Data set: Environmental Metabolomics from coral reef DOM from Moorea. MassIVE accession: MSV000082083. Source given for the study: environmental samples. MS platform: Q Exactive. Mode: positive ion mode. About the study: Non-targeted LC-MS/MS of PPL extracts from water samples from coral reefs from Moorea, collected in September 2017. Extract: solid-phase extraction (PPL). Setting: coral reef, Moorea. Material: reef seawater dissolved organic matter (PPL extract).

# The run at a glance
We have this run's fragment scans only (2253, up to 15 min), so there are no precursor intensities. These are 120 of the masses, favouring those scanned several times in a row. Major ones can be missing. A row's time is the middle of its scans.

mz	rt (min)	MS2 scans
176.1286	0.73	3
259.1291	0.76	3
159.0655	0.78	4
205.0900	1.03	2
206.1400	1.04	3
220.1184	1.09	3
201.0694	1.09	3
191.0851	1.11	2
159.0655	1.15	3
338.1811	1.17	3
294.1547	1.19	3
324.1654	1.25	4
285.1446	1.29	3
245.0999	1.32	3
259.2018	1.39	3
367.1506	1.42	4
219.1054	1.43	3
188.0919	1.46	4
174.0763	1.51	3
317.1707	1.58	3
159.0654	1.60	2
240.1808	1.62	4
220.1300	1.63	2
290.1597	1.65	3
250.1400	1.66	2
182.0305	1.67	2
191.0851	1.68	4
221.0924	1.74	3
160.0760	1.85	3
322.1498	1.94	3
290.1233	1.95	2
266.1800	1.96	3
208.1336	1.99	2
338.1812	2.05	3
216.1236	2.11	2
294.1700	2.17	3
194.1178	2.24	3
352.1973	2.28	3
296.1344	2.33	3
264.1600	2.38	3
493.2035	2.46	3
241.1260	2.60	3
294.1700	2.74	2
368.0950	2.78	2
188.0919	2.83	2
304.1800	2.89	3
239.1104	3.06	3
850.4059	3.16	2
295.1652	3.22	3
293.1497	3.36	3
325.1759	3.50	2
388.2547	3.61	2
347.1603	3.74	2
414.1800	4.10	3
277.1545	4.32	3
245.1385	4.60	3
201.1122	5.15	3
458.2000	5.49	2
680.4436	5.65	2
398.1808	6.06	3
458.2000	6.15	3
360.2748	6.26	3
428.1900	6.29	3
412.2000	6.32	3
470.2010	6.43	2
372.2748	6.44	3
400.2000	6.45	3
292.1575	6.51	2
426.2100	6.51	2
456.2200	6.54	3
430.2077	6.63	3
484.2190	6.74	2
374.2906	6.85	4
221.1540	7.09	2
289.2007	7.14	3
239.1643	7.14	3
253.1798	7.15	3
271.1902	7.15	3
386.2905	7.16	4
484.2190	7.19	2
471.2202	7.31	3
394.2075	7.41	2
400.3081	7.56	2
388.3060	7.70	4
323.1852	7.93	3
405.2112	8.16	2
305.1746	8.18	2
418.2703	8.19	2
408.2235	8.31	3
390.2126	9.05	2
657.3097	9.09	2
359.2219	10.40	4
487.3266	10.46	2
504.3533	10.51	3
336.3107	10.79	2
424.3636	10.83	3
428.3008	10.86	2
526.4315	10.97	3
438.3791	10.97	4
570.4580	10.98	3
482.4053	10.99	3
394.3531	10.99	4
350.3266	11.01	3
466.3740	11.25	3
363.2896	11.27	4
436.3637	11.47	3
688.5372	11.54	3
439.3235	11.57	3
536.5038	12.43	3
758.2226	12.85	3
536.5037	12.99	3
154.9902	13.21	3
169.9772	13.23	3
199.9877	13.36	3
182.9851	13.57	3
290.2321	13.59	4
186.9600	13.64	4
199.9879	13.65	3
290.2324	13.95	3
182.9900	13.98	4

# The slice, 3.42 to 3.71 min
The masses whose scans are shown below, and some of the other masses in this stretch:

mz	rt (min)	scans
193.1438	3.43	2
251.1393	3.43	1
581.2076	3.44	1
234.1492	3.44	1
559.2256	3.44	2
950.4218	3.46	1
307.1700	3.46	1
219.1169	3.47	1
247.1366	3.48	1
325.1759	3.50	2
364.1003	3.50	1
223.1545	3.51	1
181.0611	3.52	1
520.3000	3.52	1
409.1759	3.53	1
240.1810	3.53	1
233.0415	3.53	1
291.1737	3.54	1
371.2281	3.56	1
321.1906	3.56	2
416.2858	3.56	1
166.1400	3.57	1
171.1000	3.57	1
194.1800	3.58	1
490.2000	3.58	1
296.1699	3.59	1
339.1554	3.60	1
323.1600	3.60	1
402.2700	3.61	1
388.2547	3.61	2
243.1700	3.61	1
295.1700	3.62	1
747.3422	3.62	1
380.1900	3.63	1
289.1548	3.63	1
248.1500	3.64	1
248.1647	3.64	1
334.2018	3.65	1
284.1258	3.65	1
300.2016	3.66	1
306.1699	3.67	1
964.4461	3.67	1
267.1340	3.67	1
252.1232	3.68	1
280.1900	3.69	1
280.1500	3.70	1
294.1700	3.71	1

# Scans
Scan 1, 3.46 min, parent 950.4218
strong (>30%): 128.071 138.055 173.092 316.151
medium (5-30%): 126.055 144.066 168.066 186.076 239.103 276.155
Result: Ion C39H64N7O20+, likely [M+H]+ of C39H63N7O20; structure open.
Assigned peaks: 126.055: C6H8NO2+; 128.071: C6H10NO2+; 138.055: C7H8NO2+; 144.066: C6H10NO3+; 168.066: C8H10NO3+; 173.092: C7H13N2O3+; 186.076: C8H12NO4+; 239.103: C11H15N2O4+; 276.155: C11H22N3O5+

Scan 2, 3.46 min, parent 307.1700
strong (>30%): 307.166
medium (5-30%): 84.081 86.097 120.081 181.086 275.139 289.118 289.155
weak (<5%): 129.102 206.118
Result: Fragments with one fitting formula: 129.102 C6H13N2O+, 120.081 C8H10N+, 86.097 C5H12N+, 84.081 C5H10N+. Commonly read as 120.081 (phenylalanine immonium), 86.097 (leucine or isoleucine immonium), 84.081 (lysine or pipecolate immonium), though other structures fit.

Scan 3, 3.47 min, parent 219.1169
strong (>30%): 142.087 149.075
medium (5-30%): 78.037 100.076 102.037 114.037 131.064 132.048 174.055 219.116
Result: Ion C9H19N2O2S+, likely [M+H]+ of C9H18N2O2S; structure open.
Assigned peaks: 78.037: C2H8NS+; 100.076: C5H10NO+; 102.037: C4H8NS+; 114.037: C5H8NS+; 131.064: C5H11N2S+ (C4H8O2 lost); 132.048: C5H10NOS+ (C4H9NO lost); 142.087: C7H12NO2+ (C2H7NS lost); 149.075: C5H13N2OS+ (C4H6O lost); 219.116: C9H19N2O2S+ (precursor)
Structure candidates for C9H18N2O2S [M+H]+, most likely first: 0.16 CC(C)C(=O)NCCC(=O)NCCS (in silico); 0.08 N-[3-oxo-3-(2-sulfanylethylamino)propyl]butanamide, CCCC(=O)NCCC(=O)NCCS; 0.76 other

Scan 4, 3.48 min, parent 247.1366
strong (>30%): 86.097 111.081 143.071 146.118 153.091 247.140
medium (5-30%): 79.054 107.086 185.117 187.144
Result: Fragments with one fitting formula: 143.071 C7H11O3+, 111.081 C7H11O+.

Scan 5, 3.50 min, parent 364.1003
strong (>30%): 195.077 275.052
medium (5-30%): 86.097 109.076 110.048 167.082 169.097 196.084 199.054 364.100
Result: Fragments with one fitting formula: 169.097 C8H13N2O2+, 167.082 C8H11N2O2+, 109.076 C6H9N2+, 86.097 C5H12N+. Tentative formulas, best first: C13H22N3O5S2+ 0.09.

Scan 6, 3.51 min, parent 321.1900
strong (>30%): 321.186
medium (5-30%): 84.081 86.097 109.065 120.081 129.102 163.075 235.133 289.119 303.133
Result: Fragments with one fitting formula: 129.102 C6H13N2O+, 120.081 C8H10N+, 109.065 C7H9O+, 86.097 C5H12N+, 84.081 C5H10N+. Commonly read as 120.081 (phenylalanine immonium), 86.097 (leucine or isoleucine immonium), 84.081 (lysine or pipecolate immonium), though other structures fit.

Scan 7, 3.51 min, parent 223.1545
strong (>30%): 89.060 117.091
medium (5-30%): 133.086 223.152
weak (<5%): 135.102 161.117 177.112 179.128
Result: [M+H]+ of C10H22O5; best candidate, uncertain: 3,6,9,12-Tetraoxatetradecan-1-ol, CCOCCOCCOCCOCCO.
Assigned peaks: 89.060: C4H9O2+; 117.091: C6H13O2+; 133.086: C6H13O3+ (C4H10O2 lost); 223.152: C10H23O5+ (precursor)
Structure candidates for C10H22O5 [M+H]+, most likely first: 0.56 3,6,9,12-Tetraoxatetradecan-1-ol, CCOCCOCCOCCOCCO; 0.44 other

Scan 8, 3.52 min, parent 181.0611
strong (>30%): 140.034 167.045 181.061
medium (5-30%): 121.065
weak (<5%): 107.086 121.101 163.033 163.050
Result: Composition C8H9N2O3+; not identified further.
Assigned peaks: 140.034: C6H6NO3+ (C2H3N lost); 167.045: C7H7N2O3+ (CH2 lost); 181.061: C8H9N2O3+ (precursor)

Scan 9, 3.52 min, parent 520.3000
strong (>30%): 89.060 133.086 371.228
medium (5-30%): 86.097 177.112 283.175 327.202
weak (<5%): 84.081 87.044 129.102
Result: Fragments with one fitting formula: 133.086 C6H13O3+, 89.060 C4H9O2+, 86.097 C5H12N+. Commonly read as 133.086 (polyethylene glycol unit), 89.060 (polyethylene glycol unit), though other structures fit.

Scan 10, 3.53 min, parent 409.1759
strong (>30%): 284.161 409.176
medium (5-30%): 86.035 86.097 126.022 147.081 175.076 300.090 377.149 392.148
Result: Neutral losses: CH4O to 377.149. Fragments with one fitting formula: 86.097 C5H12N+. Tentative formulas, best first: C15H29N4O7S+ 0.39.

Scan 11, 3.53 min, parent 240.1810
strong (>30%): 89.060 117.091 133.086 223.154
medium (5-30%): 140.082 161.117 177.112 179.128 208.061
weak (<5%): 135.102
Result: Appears at about the same time as scan 7, and the two masses fit one molecule, C10H22O5, as [M+H]+ there and [M+NH4]+ here. [M+NH4]+ of C10H22O5; best candidate, uncertain: 3,6,9,12-Tetraoxatetradecan-1-ol, CCOCCOCCOCCOCCO.
Assigned peaks: 89.060: C4H9O2+; 117.091: C6H13O2+; 161.117: C8H17O3+; 177.112: C8H17O4+; 179.128: C8H19O4+ (C2H7NO lost); 223.154: C10H23O5+ (NH3 lost)
Structure candidates for C10H22O5 [M+NH4]+, most likely first: 0.69 3,6,9,12-Tetraoxatetradecan-1-ol, CCOCCOCCOCCOCCO; 0.31 other

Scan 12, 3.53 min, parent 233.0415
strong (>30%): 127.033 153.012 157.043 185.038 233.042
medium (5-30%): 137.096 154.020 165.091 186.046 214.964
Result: Neutral losses: CH4S to 185.038. Tentative formulas, best first: C8H13N2O2S2+ 0.38.

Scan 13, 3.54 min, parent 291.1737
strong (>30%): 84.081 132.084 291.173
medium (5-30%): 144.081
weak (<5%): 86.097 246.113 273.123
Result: Ion C13H27N2O3S+, likely [M+H]+ of C13H26N2O3S; structure open. Likely class: Carboxylic acids and derivatives.
Assigned peaks: 84.081: C5H10N+; 86.097: C5H12N+; 132.084: C6H14NS+; 144.081: C10H10N+; 291.173: C13H27N2O3S+ (precursor)

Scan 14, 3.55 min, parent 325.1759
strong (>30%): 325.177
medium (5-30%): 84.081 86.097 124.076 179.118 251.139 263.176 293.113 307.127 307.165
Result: Tentative composition C16H25N2O5+. A better scan would help confirm this.
Assigned peaks: 84.081: C5H10N+; 86.097: C5H12N+; 124.076: C7H10NO+; 179.118: C10H15N2O+; 251.139: C13H19N2O3+ (C3H6O2 lost); 263.176: C15H23N2O2+ (CH2O3 lost); 307.165: C16H23N2O4+ (H2O lost); 325.177: C16H25N2O5+ (precursor)

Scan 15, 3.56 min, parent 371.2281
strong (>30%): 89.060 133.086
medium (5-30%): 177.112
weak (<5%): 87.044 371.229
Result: Composition C16H35O9+; not identified further.
Assigned peaks: 87.044: C4H7O2+; 89.060: C4H9O2+; 133.086: C6H13O3+; 177.112: C8H17O4+; 371.229: C16H35O9+ (precursor)

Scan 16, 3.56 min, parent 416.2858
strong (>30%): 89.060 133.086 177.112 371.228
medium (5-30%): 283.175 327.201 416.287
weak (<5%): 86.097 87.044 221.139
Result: Ion C18H42NO9+, likely [M+NH4]+ of C18H38O9; structure open.
Assigned peaks: 89.060: C4H9O2+; 133.086: C6H13O3+; 177.112: C8H17O4+; 221.139: C10H21O5+; 283.175: C12H27O7+; 327.201: C14H31O8+ (C4H11NO lost); 371.228: C16H35O9+ (C2H7N lost); 416.287: C18H42NO9+ (precursor)
Structure candidates for C18H38O9 [M+NH4]+, most likely first: 0.41 3,6,9,12,15,18,21,24-octaoxahexacosan-1-ol, CCOCCOCCOCCOCCOCCOCCOCCOCCO; 0.59 other

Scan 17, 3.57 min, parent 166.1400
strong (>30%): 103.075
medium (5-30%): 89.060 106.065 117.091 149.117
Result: No confident match or formula.

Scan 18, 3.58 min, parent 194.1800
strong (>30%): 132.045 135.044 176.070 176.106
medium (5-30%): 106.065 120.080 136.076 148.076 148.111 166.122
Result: Not annotated.

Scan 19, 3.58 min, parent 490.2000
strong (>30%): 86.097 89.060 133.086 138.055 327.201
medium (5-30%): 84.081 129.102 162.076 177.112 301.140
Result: Fragments with one fitting formula: 162.076 C6H12NO4+, 138.055 C7H8NO2+, 133.086 C6H13O3+, 129.102 C6H13N2O+, 89.060 C4H9O2+, 86.097 C5H12N+, 84.081 C5H10N+. Commonly read as 133.086 (polyethylene glycol unit), 89.060 (polyethylene glycol unit), 86.097 (leucine or isoleucine immonium), though other structures fit.

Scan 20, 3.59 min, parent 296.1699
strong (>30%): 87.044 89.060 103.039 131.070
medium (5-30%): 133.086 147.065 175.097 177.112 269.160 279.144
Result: [M+NH4]+ of C12H22O7; best candidate, uncertain: 1,4,7,10,13,16-hexaoxacyclooctadecan-2-one, O=C1COCCOCCOCCOCCOCCO1.
Assigned peaks: 87.044: C4H7O2+; 89.060: C4H9O2+; 103.039: C4H7O3+; 131.070: C6H11O3+; 133.086: C6H13O3+; 147.065: C6H11O4+; 175.097: C8H15O4+; 177.112: C8H17O4+; 269.160: C11H25O7+ (HCN lost); 279.144: C12H23O7+ (NH3 lost)
Structure candidates for C12H22O7 [M+NH4]+, most likely first: 0.65 1,4,7,10,13,16-hexaoxacyclooctadecan-2-one, O=C1COCCOCCOCCOCCOCCO1; 0.35 other

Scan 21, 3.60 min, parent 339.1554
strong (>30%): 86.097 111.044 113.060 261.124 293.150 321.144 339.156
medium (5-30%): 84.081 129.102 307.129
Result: Ion C16H23N2O6+, likely [M+H]+ of C16H22N2O6; structure open.
Assigned peaks: 84.081: C5H10N+; 86.097: C5H12N+; 111.044: C6H7O2+; 113.060: C6H9O2+; 129.102: C6H13N2O+; 261.124: C14H17N2O3+ (C2H6O3 lost); 293.150: C15H21N2O4+ (CH2O2 lost); 307.129: C15H19N2O5+ (CH4O lost); 321.144: C16H21N2O5+ (H2O lost); 339.156: C16H23N2O6+ (precursor)

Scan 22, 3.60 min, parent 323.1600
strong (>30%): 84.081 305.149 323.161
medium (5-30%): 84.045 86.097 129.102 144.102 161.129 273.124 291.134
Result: [M+H]+ of C16H22N2O5; a weak lead is COC(=O)C(CCCCN)NC(=O)C=Cc1ccc(O)c(O)c1 or something close to it.
Assigned peaks: 84.045: C4H6NO+; 84.081: C5H10N+; 86.097: C5H12N+; 129.102: C6H13N2O+; 144.102: C7H14NO2+; 161.129: C7H17N2O2+; 273.124: C15H17N2O3+; 291.134: C15H19N2O4+ (CH4O lost); 305.149: C16H21N2O4+ (H2O lost); 323.161: C16H23N2O5+ (precursor)

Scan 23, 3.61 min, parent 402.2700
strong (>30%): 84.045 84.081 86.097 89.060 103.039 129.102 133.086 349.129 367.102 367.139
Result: Tentative composition C17H40NO9+. A better scan would help confirm this.

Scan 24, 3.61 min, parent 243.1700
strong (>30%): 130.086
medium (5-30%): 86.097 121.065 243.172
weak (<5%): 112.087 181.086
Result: Ion C12H23N2O3+, likely [M+H]+ of C12H22N2O3; structure open.
Assigned peaks: 86.097: C5H12N+; 121.065: C8H9O+; 130.086: C6H12NO2+; 243.172: C12H23N2O3+ (precursor)

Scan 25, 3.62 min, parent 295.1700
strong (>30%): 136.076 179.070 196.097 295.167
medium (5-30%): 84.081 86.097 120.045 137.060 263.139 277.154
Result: Fragments with one fitting formula: 86.097 C5H12N+, 84.081 C5H10N+. Commonly read as 86.097 (leucine or isoleucine immonium), though other structures fit.

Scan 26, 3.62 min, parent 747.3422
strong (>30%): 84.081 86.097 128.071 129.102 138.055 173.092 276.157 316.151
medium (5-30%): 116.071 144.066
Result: Fragments with one fitting formula: 173.092 C7H13N2O3+, 144.066 C6H10NO3+, 138.055 C7H8NO2+, 129.102 C6H13N2O+, 128.071 C6H10NO2+, 116.071 C5H10NO2+, 86.097 C5H12N+, 84.081 C5H10N+. Commonly read as 86.097 (leucine or isoleucine immonium), 84.081 (lysine or pipecolate immonium), though other structures fit.

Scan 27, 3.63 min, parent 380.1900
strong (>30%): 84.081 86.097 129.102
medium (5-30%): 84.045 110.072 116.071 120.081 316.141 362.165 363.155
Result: Fragments with one fitting formula: 129.102 C6H13N2O+, 120.081 C8H10N+, 116.071 C5H10NO2+, 110.072 C5H8N3+, 86.097 C5H12N+, 84.081 C5H10N+, 84.045 C4H6NO+. Commonly read as 120.081 (phenylalanine immonium), 110.072 (histidine immonium), 86.097 (leucine or isoleucine immonium), though other structures fit.

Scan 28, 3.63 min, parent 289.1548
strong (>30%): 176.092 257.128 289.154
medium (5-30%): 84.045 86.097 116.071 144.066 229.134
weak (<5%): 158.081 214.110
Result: [M+H]+ of C16H20N2O3; best candidate, uncertain: COC(=O)c1ccc(C)cc1C1=NC(C)(C(C)C)C(=O)N1.
Assigned peaks: 84.045: C4H6NO+; 86.097: C5H12N+; 116.071: C5H10NO2+; 144.066: C6H10NO3+; 229.134: C14H17N2O+ (C2H4O2 lost); 257.128: C15H17N2O2+ (CH4O lost); 289.154: C16H21N2O3+ (precursor)
Structure candidates for C16H20N2O3 [M+H]+, most likely first: 0.58 COC(=O)c1ccc(C)cc1C1=NC(C)(C(C)C)C(=O)N1; 0.16 Imazamethabenz methyl (meta), COC(=O)c1cc(C)ccc1C1=NC(C)(C(C)C)C(=O)N1; 0.06 Rollipyrrole, C=CC1=C(C)C(=O)NC1(C=C1NC(=O)C(CC)=C1C)OC; 0.04 CCC1=C(C)C(=O)NC1=Cc1[nH]c(C)c(C(=O)OC)c1C; 0.16 other

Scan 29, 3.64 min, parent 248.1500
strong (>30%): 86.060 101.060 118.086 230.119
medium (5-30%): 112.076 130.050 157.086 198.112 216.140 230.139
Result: Tentative composition C11H22NO5+.
Assigned peaks: 86.060: C4H8NO+; 101.060: C5H9O2+; 112.076: C6H10NO+; 118.086: C5H12NO2+; 130.050: C5H8NO3+; 157.086: C8H13O3+ (C3H9NO2 lost); 198.112: C10H16NO3+; 230.139: C11H20NO4+ (H2O lost)

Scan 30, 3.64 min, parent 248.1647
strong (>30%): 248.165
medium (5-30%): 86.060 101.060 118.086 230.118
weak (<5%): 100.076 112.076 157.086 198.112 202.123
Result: Composition C15H22NO2+; not identified further.
Assigned peaks: 86.060: C4H8NO+; 100.076: C5H10NO+; 101.060: C5H9O2+; 112.076: C6H10NO+; 118.086: C5H12NO2+; 202.123: C13H16NO+ (C2H6O lost); 248.165: C15H22NO2+ (precursor)

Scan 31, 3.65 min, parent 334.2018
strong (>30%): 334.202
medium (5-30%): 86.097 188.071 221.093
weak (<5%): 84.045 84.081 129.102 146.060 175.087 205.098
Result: Tentative composition C19H28NO4+. A better scan would help confirm this.
Assigned peaks: 84.045: C4H6NO+; 84.081: C5H10N+; 86.097: C5H12N+; 146.060: C9H8NO+; 188.071: C11H10NO2+; 334.202: C19H28NO4+ (precursor)

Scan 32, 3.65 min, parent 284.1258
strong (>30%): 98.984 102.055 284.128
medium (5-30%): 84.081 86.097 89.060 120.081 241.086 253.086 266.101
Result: Fragments with one fitting formula: 120.081 C8H10N+, 102.055 C4H8NO2+, 89.060 C4H9O2+, 86.097 C5H12N+, 84.081 C5H10N+. Tentative formulas, best first: C10H23NO6P+ 0.26.

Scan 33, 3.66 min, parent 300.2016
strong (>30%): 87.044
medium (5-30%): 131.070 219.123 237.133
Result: [M+NH4]+ of C12H26O7; best candidate, uncertain: Hexaethylene glycol, OCCOCCOCCOCCOCCOCCO.
Assigned peaks: 87.044: C4H7O2+; 131.070: C6H11O3+; 219.123: C10H19O5+; 237.133: C10H21O6+
Structure candidates for C12H26O7 [M+NH4]+, most likely first: 0.61 Hexaethylene glycol, OCCOCCOCCOCCOCCOCCO; 0.39 other

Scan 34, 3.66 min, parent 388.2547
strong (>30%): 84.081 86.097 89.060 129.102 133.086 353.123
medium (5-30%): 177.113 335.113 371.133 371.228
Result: Tentative composition C16H38NO9+.
Assigned peaks: 89.060: C4H9O2+; 133.086: C6H13O3+; 177.113: C8H17O4+; 371.228: C16H35O9+ (NH3 lost)

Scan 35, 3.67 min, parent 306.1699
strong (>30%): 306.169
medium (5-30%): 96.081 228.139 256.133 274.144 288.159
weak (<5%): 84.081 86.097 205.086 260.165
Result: Ion C17H24NO4+, likely [M+H]+ of C17H23NO4; structure open.
Assigned peaks: 84.081: C5H10N+; 86.097: C5H12N+; 96.081: C6H10N+; 205.086: C12H13O3+; 228.139: C15H18NO+ (C2H6O3 lost); 256.133: C16H18NO2+; 260.165: C16H22NO2+ (CH2O2 lost); 274.144: C16H20NO3+ (CH4O lost); 288.159: C17H22NO3+ (H2O lost); 306.169: C17H24NO4+ (precursor)

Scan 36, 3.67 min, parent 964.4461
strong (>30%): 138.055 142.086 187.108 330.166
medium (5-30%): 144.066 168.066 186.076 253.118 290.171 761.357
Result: Fragments with one fitting formula: 168.066 C8H10NO3+, 144.066 C6H10NO3+, 142.086 C7H12NO2+, 138.055 C7H8NO2+.

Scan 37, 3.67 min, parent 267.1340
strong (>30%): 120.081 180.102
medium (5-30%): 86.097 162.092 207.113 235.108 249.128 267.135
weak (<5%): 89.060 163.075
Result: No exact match. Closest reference: 3-hydroxypentanoyl phenylalanine, CCC(O)CC(=O)NC(Cc1ccccc1)C(=O)O ([M+H]+ 266.1387), shifted by +0.9952 (+N -CH). Ion C13H19N2O4+, neutral C13H18N2O4. The formula is firmer than the structure.
Assigned peaks: 120.081: C8H10N+; 163.075: C10H11O2+; 180.102: C10H14NO2+ (C3H5NO2 lost); 207.113: C11H15N2O2+ (C2H4O2 lost); 235.108: C12H15N2O3+ (CH4O lost); 267.135: C13H19N2O4+ (precursor)

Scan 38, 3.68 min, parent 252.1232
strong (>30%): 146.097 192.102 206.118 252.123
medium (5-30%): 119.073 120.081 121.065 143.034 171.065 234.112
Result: Ion C13H18NO4+, likely [M+H]+ of C13H17NO4; structure open.
Assigned peaks: 120.081: C8H10N+; 121.065: C8H9O+; 143.034: C6H7O4+; 146.097: C10H12N+; 171.065: C8H11O4+ (C5H7N lost); 192.102: C11H14NO2+ (C2H4O2 lost); 206.118: C12H16NO2+ (CH2O2 lost); 234.112: C13H16NO3+ (H2O lost); 252.123: C13H18NO4+ (precursor)
Structure candidates for C13H17NO4 [M+H]+, most likely first: 0.10 COC(=O)C(C)NC(Cc1ccccc1)C(=O)O (in silico); 0.08 1-methyl hydrogen 3-phenyl-2(s),2'(s)-iminodipropionate, COC(=O)C(Cc1ccccc1)NC(C)C(=O)O; 0.04 CC(CC(=O)O)NC(Cc1ccccc1)C(=O)O (in silico); 0.78 other

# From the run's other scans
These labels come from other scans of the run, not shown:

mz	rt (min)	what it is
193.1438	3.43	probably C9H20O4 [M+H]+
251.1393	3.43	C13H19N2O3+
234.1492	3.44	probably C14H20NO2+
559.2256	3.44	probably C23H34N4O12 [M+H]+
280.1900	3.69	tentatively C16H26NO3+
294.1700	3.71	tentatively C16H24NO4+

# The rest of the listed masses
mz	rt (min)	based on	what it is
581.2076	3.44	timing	probably [M+Na]+ of the molecule that gives 559.2256 (C23H34N4O12)
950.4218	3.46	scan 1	probably C39H63N7O20 [M+H]+
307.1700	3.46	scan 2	no label
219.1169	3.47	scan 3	probably C9H18N2O2S [M+H]+
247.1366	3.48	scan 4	no label
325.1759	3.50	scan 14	tentatively C16H25N2O5+
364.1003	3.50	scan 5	no label
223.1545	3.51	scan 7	tentatively 3,6,9,12-Tetraoxatetradecan-1-ol, C10H22O5 [M+H]+, usually a lab contaminant
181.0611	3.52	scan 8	C8H9N2O3+
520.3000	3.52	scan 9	no label
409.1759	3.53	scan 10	no label
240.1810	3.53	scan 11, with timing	probably [M+NH4]+ of the molecule that gives 223.1545 (tentatively 3,6,9,12-Tetraoxatetradecan-1-ol), usually a lab contaminant
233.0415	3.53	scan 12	no label
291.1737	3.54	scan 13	probably C13H26N2O3S [M+H]+
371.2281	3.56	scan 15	C16H35O9+, in a PEG-type series, so probably a contaminant
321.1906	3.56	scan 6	no label
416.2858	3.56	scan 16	probably C18H38O9 [M+NH4]+, in a PEG-type series, so probably a contaminant
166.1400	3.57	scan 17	no label
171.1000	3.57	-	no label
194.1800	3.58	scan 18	no label
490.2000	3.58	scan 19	no label
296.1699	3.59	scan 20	tentatively 1,4,7,10,13,16-hexaoxacyclooctadecan-2-one, C12H22O7 [M+NH4]+, usually a lab contaminant
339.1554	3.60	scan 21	probably C16H22N2O6 [M+H]+
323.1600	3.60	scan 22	tentatively COC(=O)C(CCCCN)NC(=O)C=Cc1ccc(O)c(O)c1 or an isomer, C16H22N2O5 [M+H]+
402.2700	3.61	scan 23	tentatively C17H40NO9+
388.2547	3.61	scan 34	tentatively C16H38NO9+, in a PEG-type series, so probably a contaminant
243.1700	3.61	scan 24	probably C12H22N2O3 [M+H]+
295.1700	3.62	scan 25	no label
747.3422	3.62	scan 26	no label
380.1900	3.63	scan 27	no label
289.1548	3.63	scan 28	tentatively COC(=O)c1ccc(C)cc1C1=NC(C)(C(C)C)C(=O)N1, C16H20N2O3 [M+H]+
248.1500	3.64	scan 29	tentatively C11H22NO5+
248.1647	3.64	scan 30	C15H22NO2+
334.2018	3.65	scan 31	tentatively C19H28NO4+
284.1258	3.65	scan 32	no label
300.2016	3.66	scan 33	tentatively Hexaethylene glycol, C12H26O7 [M+NH4]+, usually a lab contaminant
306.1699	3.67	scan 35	probably C17H23NO4 [M+H]+
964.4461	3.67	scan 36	no label
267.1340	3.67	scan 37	probably C13H18N2O4 [M+H]+
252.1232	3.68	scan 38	probably C13H17NO4 [M+H]+
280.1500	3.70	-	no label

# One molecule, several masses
- At 3.44 min, 2 masses probably come from one molecule, C23H34N4O12: 559.2256 [M+H]+ and 581.2076 [M+Na]+.
- At 3.51 min, 2 masses probably come from one molecule, tentatively 3,6,9,12-Tetraoxatetradecan-1-ol (C10H22O5), usually a lab contaminant: 223.1545 [M+H]+ and 240.1810 [M+NH4]+.